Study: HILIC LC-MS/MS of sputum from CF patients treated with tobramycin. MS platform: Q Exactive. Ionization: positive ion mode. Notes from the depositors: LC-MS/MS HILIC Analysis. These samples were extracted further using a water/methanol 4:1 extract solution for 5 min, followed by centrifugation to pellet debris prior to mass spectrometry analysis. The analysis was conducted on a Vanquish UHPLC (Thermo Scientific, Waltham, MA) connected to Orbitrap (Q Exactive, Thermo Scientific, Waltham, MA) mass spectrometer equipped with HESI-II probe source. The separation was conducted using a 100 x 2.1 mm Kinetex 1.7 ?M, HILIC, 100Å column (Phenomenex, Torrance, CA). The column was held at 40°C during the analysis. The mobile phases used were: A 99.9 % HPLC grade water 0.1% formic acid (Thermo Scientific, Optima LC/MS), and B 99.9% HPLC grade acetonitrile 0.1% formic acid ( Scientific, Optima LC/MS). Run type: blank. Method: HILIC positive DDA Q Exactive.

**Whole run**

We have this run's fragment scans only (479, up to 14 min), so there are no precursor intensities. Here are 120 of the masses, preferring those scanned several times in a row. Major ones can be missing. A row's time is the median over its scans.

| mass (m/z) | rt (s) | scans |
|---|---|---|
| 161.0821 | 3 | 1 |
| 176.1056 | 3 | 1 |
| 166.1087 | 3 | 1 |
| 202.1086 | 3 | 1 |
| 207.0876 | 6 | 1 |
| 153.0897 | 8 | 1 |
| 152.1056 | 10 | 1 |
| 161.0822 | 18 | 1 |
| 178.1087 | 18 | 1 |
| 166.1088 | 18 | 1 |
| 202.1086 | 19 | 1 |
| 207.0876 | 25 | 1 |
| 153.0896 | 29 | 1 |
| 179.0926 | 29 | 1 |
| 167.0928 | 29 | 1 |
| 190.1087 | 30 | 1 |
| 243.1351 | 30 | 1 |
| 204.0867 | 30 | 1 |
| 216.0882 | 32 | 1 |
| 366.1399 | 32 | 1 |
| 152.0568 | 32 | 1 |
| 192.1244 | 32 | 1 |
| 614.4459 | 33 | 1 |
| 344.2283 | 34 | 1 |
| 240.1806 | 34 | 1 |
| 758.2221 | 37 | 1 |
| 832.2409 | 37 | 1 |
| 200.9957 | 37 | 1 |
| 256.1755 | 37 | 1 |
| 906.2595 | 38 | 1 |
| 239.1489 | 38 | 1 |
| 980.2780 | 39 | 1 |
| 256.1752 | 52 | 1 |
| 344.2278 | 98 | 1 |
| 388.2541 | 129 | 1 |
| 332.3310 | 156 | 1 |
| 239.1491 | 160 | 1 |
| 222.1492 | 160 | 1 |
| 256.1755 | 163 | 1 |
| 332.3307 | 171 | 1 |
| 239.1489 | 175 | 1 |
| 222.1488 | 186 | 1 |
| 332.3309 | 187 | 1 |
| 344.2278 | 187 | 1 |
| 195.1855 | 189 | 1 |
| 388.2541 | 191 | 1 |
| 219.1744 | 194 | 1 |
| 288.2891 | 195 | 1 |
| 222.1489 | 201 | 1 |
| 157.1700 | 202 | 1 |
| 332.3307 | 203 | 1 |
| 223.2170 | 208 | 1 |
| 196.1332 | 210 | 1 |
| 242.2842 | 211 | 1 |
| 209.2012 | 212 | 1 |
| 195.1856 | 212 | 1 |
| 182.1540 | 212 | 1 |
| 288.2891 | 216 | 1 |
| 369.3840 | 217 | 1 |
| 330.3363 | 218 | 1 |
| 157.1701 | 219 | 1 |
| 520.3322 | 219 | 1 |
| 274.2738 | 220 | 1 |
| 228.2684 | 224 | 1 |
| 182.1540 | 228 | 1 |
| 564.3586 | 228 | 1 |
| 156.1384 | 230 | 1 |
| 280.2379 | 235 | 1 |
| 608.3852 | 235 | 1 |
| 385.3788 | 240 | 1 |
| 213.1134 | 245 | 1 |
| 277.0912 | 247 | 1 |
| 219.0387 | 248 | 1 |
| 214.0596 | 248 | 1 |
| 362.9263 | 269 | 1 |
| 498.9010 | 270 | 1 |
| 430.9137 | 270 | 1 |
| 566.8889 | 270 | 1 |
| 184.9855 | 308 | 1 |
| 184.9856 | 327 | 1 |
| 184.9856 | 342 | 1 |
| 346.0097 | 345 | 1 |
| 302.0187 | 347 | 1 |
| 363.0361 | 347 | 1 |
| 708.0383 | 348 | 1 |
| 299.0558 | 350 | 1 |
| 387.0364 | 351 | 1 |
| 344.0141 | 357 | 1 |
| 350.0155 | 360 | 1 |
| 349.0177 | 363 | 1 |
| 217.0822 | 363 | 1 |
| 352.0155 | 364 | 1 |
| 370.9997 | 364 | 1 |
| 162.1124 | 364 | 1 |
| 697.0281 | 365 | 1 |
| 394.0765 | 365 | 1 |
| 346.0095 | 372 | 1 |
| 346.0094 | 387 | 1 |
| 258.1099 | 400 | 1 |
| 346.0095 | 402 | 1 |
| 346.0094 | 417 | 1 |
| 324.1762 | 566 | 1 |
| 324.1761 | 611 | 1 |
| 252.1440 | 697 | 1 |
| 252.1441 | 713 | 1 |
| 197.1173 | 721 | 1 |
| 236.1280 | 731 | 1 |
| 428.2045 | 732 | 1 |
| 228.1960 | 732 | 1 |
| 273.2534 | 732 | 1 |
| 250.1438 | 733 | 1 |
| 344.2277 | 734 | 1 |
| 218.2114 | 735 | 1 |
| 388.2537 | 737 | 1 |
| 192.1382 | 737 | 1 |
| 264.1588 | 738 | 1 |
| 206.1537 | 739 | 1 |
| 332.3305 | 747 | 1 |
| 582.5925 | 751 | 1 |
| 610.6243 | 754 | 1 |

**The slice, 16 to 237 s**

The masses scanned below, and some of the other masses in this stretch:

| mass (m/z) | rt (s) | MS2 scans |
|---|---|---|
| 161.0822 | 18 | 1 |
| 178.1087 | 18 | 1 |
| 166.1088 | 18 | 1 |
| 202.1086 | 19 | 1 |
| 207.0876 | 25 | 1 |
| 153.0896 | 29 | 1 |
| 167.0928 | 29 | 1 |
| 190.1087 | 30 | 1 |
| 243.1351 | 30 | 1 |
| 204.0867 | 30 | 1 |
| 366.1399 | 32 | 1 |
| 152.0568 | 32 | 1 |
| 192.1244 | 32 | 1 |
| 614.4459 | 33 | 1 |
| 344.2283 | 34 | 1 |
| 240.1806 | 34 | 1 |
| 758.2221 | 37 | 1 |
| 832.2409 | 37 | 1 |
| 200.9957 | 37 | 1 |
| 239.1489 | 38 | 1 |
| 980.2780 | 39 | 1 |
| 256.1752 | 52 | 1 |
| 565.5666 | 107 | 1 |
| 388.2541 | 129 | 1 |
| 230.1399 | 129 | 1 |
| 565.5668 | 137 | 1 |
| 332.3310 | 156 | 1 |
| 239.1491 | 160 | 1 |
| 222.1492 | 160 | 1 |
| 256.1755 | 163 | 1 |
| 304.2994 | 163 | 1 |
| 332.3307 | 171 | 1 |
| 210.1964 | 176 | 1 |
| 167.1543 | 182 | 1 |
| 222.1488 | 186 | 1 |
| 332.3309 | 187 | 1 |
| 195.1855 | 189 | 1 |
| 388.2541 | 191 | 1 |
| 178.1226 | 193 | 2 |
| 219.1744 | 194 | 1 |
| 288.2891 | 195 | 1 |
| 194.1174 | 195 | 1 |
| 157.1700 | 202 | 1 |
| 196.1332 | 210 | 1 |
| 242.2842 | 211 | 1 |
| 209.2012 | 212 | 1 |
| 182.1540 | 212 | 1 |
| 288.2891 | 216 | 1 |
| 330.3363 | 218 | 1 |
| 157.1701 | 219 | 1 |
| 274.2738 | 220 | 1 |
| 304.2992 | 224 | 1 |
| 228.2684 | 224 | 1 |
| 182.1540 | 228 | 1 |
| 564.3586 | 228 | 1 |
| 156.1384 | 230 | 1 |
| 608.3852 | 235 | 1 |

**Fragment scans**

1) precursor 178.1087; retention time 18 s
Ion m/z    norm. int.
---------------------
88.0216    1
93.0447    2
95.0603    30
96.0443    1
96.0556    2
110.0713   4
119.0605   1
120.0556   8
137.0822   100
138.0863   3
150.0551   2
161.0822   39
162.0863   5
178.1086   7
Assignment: Composition C8H12N5+; not identified further.
Peaks: 95.0603 = C5H7N2+ loss of C3H5N3 | 120.0556 = C6H6N3+ loss of C2H6N2 | 137.0822 = C6H9N4+ loss of C2H3N | 161.0822 = C8H9N4+ loss of NH3 | 178.1086 = C8H12N5+ precursor

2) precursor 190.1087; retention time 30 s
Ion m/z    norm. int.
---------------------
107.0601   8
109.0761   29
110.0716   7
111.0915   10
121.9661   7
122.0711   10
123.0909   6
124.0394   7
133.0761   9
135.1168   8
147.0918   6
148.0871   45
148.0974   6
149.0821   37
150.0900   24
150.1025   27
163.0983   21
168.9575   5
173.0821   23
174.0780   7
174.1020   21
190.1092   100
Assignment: Composition C9H12N5+; not identified further.
Peaks: 107.0601 = C6H7N2+ loss of C3H5N3 | 109.0761 = C6H9N2+ loss of C3H3N3 | 110.0716 = C5H8N3+ loss of C4H4N2 | 122.0711 = C6H8N3+ loss of C3H4N2 | 123.0909 = C7H11N2+ loss of C2HN3 | 133.0761 = C8H9N2+ loss of CH3N3 | 148.0871 = C8H10N3+ loss of CH2N2 | 149.0821 = C7H9N4+ loss of C2H3N | 150.0900 = C7H10N4+• | 150.1025 = C8H12N3+ loss of CN2 | 163.0983 = C8H11N4+ loss of HCN | 173.0821 = C9H9N4+ loss of NH3 | 174.0780 = C8H8N5+ loss of CH4 | 190.1092 = C9H12N5+ precursor

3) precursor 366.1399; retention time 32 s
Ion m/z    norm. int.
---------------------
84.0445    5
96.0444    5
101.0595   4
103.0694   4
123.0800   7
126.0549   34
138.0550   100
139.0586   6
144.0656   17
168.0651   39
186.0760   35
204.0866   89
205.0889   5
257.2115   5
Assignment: Likely formula C14H25NO11 ([M+H-H2O]+, ion C14H24NO10+). Likely class: Organooxygen compounds.
Peaks: 84.0445 = C4H6NO+ | 96.0444 = C5H6NO+ | 123.0800 = C8H11O+ | 126.0549 = C6H8NO2+ | 138.0550 = C7H8NO2+ | 144.0656 = C6H10NO3+ | 168.0651 = C8H10NO3+ loss of C6H14O7 | 186.0760 = C8H12NO4+ loss of C6H12O6 | 204.0866 = C8H14NO5+ loss of C6H10O5
Candidates for C14H25NO11 [M+H-H2O]+, with the chance of each: Glycan Lacto-N-biose, CC(=O)NC1C(O)OC(CO)C(O)C1OC1OC(CO)C(O)C(O)C1O, p=6% | Gal.beta.1-4GlcNAc, CC(=O)NC1C(O)OC(CO)C(OC2OC(CO)C(O)C(O)C2O)C1O, p=4% | none of these, p=90%

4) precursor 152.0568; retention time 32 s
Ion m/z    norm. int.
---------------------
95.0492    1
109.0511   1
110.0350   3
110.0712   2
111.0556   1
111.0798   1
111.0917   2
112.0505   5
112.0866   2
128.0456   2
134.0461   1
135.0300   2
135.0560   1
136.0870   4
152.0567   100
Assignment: Composition C5H6N5O+; not identified further.

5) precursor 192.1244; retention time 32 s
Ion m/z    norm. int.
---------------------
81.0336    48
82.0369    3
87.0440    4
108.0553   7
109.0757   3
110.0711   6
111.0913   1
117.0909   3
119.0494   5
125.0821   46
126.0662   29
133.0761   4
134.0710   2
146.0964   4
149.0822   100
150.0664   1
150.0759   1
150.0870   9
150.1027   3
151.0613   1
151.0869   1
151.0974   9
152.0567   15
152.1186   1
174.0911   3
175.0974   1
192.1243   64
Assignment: Composition C9H14N5+; not identified further.
Peaks: 108.0553 = C5H6N3+ loss of C4H8N2 | 110.0711 = C5H8N3+ loss of C4H6N2 | 125.0821 = C5H9N4+ loss of C4H5N | 133.0761 = C8H9N2+ loss of CH5N3 | 149.0822 = C7H9N4+ loss of C2H5N | 151.0974 = C7H11N4+ loss of C2H3N | 192.1243 = C9H14N5+ precursor

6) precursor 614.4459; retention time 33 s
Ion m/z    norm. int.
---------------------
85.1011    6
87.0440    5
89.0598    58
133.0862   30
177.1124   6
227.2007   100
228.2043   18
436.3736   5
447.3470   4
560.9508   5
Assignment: [M+NH4]+ of C30H60O11; a weak lead is CCCCCCCCCCCC(=O)OCCOCCOCCOCCOCCOCCOCCOCCOCCO or something close to it. Likely class: Fatty Acyls.
Peaks: 85.1011 = C6H13+ | 87.0440 = C4H7O2+ | 89.0598 = C4H9O2+ | 133.0862 = C6H13O3+ | 177.1124 = C8H17O4+ | 227.2007 = C14H27O2+

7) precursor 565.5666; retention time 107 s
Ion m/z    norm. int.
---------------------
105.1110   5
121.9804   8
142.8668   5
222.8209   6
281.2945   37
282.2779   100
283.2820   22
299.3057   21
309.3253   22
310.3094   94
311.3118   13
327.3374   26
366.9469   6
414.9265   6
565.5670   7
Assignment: Likely formula C36H72N2O2 ([M+H]+, ion C36H73N2O2+). Likely class: Fatty Acyls.
Peaks: 281.2945 = C18H37N2+ | 282.2779 = C18H36NO+ | 299.3057 = C18H39N2O+ | 309.3253 = C20H41N2+ | 310.3094 = C20H40NO+ | 327.3374 = C20H43N2O+ | 565.5670 = C36H73N2O2+ precursor
Candidates for C36H72N2O2 [M+H]+, with the chance of each: N-[2-(hexadecanoylamino)ethyl]octadecanamide, CCCCCCCCCCCCCCCCCC(=O)NCCNC(=O)CCCCCCCCCCCCCCC, p=56% | none of these, p=44%

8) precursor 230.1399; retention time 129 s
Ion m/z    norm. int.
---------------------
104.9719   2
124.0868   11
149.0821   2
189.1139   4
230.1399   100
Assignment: Composition C12H16N5+; not identified further.
Peaks: 124.0868 = C6H10N3+ loss of C6H6N2 | 149.0821 = C7H9N4+ loss of C5H7N | 189.1139 = C10H13N4+ loss of C2H3N | 230.1399 = C12H16N5+ precursor

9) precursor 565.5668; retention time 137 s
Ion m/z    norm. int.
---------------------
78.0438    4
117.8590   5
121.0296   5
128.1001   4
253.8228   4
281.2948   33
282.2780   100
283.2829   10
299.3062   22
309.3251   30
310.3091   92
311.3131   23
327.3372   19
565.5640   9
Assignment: Likely formula C36H72N2O2 ([M+H]+, ion C36H73N2O2+). Likely class: Fatty Acyls.
Peaks: 281.2948 = C18H37N2+ | 282.2780 = C18H36NO+ | 299.3062 = C18H39N2O+ | 309.3251 = C20H41N2+ | 327.3372 = C20H43N2O+ | 565.5640 = C36H73N2O2+ precursor
Candidates for C36H72N2O2 [M+H]+, with the chance of each: N-[2-(hexadecanoylamino)ethyl]octadecanamide, CCCCCCCCCCCCCCCCCC(=O)NCCNC(=O)CCCCCCCCCCCCCCC, p=56% | none of these, p=44%

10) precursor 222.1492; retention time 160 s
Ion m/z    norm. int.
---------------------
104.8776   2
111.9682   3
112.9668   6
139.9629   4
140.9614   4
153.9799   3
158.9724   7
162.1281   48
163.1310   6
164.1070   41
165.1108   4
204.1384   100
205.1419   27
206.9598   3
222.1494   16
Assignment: Composition C13H20NO2+; not identified further.
Peaks: 162.1281 = C11H16N+ loss of C2H4O2 | 164.1070 = C10H14NO+ loss of C3H6O | 204.1384 = C13H18NO+ loss of H2O | 222.1494 = C13H20NO2+ precursor

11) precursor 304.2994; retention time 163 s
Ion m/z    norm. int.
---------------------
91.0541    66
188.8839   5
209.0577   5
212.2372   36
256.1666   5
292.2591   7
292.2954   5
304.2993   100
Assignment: Composition C21H38N+; not identified further. Likely class: Benzene and substituted derivatives.
Peaks: 91.0541 = C7H7+ | 212.2372 = C14H30N+ loss of C7H8 | 304.2993 = C21H38N+ precursor

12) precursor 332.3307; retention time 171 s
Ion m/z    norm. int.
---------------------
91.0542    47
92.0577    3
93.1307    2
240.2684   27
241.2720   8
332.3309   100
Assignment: Benzyl-dimethyl-tetradecylammonium, CCCCCCCCCCCCCC[N+](C)(C)Cc1ccccc1 or a close isomer (C23H42N, [M]+). Likely class: Benzene and substituted derivatives.
Peaks: 91.0542 = C7H7+ | 240.2684 = C16H34N+ loss of C7H8 | 332.3309 = C23H42N+ precursor

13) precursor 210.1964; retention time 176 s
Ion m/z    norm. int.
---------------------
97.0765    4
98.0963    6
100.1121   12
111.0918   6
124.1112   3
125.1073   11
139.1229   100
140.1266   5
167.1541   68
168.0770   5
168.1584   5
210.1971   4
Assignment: Composition C12H24N3+; not identified further.
Peaks: 98.0963 = C6H12N+ loss of C6H12N2 | 100.1121 = C6H14N+ loss of C6H10N2 | 111.0918 = C6H11N2+ loss of C6H13N | 125.1073 = C7H13N2+ loss of C5H11N | 139.1229 = C8H15N2+ loss of C4H9N | 167.1541 = C10H19N2+ loss of C2H5N | 210.1971 = C12H24N3+ precursor

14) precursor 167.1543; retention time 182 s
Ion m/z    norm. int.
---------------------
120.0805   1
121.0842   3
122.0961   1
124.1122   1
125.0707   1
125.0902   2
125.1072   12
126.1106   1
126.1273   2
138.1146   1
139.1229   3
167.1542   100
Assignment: Composition C10H19N2+; not identified further.
Peaks: 122.0961 = C8H12N+ loss of C2H7N | 124.1122 = C8H14N+ loss of C2H5N | 125.1072 = C7H13N2+ loss of C3H6 | 126.1273 = C8H16N+ loss of C2H3N | 139.1229 = C8H15N2+ loss of C2H4 | 167.1542 = C10H19N2+ precursor

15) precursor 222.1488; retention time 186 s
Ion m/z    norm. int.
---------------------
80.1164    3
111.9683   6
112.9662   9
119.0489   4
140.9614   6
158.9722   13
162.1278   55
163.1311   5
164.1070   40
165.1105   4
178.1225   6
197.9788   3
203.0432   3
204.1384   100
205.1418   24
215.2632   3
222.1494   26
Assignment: Composition C13H20NO2+; not identified further.
Peaks: 119.0489 = C8H7O+ loss of C5H13NO | 162.1278 = C11H16N+ loss of C2H4O2 | 164.1070 = C10H14NO+ loss of C3H6O | 178.1225 = C11H16NO+ loss of C2H4O | 204.1384 = C13H18NO+ loss of H2O | 222.1494 = C13H20NO2+ precursor

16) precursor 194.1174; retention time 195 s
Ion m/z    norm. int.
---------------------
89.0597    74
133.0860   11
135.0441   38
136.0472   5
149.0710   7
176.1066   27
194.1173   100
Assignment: Composition C11H16NO2+; not identified further.
Peaks: 135.0441 = C8H7O2+ loss of C3H9N | 176.1066 = C11H14NO+ loss of H2O | 194.1173 = C11H16NO2+ precursor

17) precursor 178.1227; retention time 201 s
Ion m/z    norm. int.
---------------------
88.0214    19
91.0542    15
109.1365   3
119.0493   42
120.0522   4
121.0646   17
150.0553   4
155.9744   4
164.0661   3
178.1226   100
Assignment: Composition C11H16NO+; not identified further.
Peaks: 91.0542 = C7H7+ loss of C4H9NO | 119.0493 = C8H7O+ loss of C3H9N | 121.0646 = C8H9O+ loss of C3H7N | 178.1226 = C11H16NO+ precursor
Candidates for C11H16NO [M]+, with the chance of each: [(E)-2-(4-hydroxyphenyl)ethenyl]-trimethylazanium, C[N+](C)(C)C=Cc1ccc(O)cc1, p=10% | trimethyl(phenacyl)azanium, C[N+](C)(C)CC(=O)c1ccccc1, p=4% | none of these, p=86%

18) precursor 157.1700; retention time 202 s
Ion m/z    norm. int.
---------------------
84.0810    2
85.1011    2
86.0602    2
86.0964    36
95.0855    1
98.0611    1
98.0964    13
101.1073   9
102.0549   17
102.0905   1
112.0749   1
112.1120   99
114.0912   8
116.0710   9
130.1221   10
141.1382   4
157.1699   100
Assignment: Composition C9H21N2+; not identified further.
Peaks: 86.0964 = C5H12N+ loss of C4H9N | 98.0964 = C6H12N+ loss of C3H9N | 101.1073 = C5H13N2+ loss of C4H8 | 112.1120 = C7H14N+ loss of C2H7N | 141.1382 = C8H17N2+ loss of CH4 | 157.1699 = C9H21N2+ precursor

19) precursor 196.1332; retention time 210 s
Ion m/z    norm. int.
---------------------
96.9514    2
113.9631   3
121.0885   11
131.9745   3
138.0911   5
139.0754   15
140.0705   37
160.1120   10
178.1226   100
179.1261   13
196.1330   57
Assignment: Composition C11H18NO2+; not identified further.
Peaks: 121.0885 = C8H11N+• | 138.0911 = C8H12NO+ loss of C3H6O | 139.0754 = C8H11O2+ loss of C3H7N | 140.0705 = C7H10NO2+ loss of C4H8 | 160.1120 = C11H14N+ loss of 2 H2O | 178.1226 = C11H16NO+ loss of H2O | 196.1330 = C11H18NO2+ precursor

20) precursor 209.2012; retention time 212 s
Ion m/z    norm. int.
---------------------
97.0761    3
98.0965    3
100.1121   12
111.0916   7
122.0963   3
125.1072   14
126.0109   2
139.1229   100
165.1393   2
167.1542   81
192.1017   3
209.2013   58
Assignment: Composition C13H25N2+; not identified further.
Peaks: 100.1121 = C6H14N+ loss of C7H11N | 111.0916 = C6H11N2+ loss of C7H14 | 125.1072 = C7H13N2+ loss of C6H12 | 139.1229 = C8H15N2+ loss of C5H10 | 167.1542 = C10H19N2+ loss of C3H6 | 209.2013 = C13H25N2+ precursor

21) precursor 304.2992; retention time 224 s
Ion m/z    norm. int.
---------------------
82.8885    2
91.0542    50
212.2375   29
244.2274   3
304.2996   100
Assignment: Composition C21H38N+; not identified further. Likely class: Benzene and substituted derivatives.
Peaks: 91.0542 = C7H7+ | 212.2375 = C14H30N+ loss of C7H8 | 304.2996 = C21H38N+ precursor

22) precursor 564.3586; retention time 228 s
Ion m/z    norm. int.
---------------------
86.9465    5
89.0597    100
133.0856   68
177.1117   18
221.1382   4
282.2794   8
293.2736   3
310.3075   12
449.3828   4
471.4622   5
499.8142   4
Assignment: [M+NH4]+ of C24H50O13: dodecaethylene glycol, OCCOCCOCCOCCOCCOCCOCCOCCOCCOCCOCCOCCO. Likely class: Organooxygen compounds.
Peaks: 89.0597 = C4H9O2+ (*CCOCCO) | 133.0856 = C6H13O3+ (*CCOCCOCCO) | 177.1117 = C8H17O4+ (*CCOCCOCCOCCO) | 282.2794 = C18H36NO+
Candidates for C24H50O13 [M+NH4]+, with the chance of each: dodecaethylene glycol, OCCOCCOCCOCCOCCOCCOCCOCCOCCOCCOCCOCCO, p=94% | none of these, p=6%

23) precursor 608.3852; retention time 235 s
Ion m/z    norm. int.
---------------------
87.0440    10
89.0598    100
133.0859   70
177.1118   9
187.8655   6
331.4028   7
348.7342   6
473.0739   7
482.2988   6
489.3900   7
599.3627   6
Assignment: [M+NH4]+ of C26H54O14: HO-PEG13-OH, OCCOCCOCCOCCOCCOCCOCCOCCOCCOCCOCCOCCOCCO. Likely class: Organooxygen compounds.
Peaks: 87.0440 = C4H7O2+ | 89.0598 = C4H9O2+ (*CCOCCO) | 133.0859 = C6H13O3+ (*CCOCCOCCO) | 177.1118 = C8H17O4+ (*CCOCCOCCOCCO)
Candidates for C26H54O14 [M+NH4]+, with the chance of each: HO-PEG13-OH, OCCOCCOCCOCCOCCOCCOCCOCCOCCOCCOCCOCCOCCO, p=95% | none of these, p=5%

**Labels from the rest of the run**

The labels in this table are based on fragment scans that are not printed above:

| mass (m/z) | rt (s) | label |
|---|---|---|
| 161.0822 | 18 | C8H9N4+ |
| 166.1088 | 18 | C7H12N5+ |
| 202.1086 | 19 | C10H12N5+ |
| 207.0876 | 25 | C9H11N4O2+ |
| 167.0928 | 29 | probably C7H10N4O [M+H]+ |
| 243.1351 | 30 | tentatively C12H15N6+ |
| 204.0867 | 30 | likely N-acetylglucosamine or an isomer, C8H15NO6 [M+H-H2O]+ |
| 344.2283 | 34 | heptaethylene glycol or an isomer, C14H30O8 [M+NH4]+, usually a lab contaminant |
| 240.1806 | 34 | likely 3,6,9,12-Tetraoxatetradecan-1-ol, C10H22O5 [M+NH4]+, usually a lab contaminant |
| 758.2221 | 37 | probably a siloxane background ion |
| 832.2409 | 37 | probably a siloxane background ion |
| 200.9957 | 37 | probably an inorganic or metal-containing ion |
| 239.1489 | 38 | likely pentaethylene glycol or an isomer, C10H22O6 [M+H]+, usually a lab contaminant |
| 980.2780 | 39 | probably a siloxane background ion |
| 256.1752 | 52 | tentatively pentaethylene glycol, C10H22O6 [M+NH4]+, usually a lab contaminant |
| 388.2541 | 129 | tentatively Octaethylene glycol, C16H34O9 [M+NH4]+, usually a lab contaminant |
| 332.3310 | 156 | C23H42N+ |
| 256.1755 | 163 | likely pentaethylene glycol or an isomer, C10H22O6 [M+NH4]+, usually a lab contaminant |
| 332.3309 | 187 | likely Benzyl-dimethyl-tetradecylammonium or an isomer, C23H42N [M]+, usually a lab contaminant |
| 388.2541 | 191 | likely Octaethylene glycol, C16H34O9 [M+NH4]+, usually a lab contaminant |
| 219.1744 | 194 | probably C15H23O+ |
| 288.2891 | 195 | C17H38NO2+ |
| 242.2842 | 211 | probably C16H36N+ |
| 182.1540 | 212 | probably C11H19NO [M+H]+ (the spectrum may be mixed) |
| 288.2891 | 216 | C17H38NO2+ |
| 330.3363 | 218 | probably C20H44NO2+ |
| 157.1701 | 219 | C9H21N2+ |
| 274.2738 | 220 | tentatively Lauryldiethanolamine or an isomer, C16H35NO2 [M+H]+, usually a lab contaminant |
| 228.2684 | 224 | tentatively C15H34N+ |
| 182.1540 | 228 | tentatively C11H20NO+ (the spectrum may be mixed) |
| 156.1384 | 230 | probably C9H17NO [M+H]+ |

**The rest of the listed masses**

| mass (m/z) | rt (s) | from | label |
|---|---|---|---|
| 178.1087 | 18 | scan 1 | C8H12N5+ |
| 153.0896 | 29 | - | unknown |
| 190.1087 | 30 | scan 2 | C9H12N5+ |
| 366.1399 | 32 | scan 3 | probably C14H25NO11 [M+H-H2O]+ |
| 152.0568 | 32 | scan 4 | probably C5H6N5O+ |
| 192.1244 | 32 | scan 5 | C9H14N5+ |
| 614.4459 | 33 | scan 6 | tentatively CCCCCCCCCCCC(=O)OCCOCCOCCOCCOCCOCCOCCOCCOCCO or an isomer, C30H60O11 [M+NH4]+, usually a lab contaminant |
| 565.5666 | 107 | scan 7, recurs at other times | probably C36H72N2O2 [M+H]+ (perhaps background, or a peak's tail) |
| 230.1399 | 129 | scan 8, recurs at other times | C12H16N5+ (perhaps background, or a peak's tail) |
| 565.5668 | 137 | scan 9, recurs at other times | probably C36H72N2O2 [M+H]+ (perhaps background, or a peak's tail) |
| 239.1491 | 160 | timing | probably [M+H]+ of the molecule that gives 256.1755 (likely pentaethylene glycol or an isomer), usually a lab contaminant |
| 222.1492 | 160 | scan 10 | C13H20NO2+ |
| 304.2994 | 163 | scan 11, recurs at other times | C21H38N+ (perhaps background, or a peak's tail) |
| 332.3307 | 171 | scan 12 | Benzyl-dimethyl-tetradecylammonium or an isomer, C23H42N [M]+, usually a lab contaminant |
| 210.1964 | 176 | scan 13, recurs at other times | C12H24N3+ (perhaps background, or a peak's tail) |
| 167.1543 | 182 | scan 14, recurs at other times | C10H19N2+ (perhaps background, or a peak's tail) |
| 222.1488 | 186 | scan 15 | C13H20NO2+ |
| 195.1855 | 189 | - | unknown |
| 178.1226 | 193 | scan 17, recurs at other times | C11H16NO+ (perhaps background, or a peak's tail) |
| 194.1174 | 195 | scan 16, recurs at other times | C11H16NO2+ (perhaps background, or a peak's tail) |
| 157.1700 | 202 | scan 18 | C9H21N2+ |
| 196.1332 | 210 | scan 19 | C11H18NO2+ |
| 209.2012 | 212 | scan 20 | C13H25N2+ |
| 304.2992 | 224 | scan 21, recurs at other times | C21H38N+ (perhaps background, or a peak's tail) |
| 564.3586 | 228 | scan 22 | dodecaethylene glycol, C24H50O13 [M+NH4]+, usually a lab contaminant |
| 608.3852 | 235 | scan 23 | HO-PEG13-OH, C26H54O14 [M+NH4]+, usually a lab contaminant |

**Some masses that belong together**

- At 163 s, 2 masses probably come from one molecule, likely pentaethylene glycol or an isomer (C10H22O6), usually a lab contaminant: 256.1755 [M+NH4]+ and 239.1491 [M+H]+.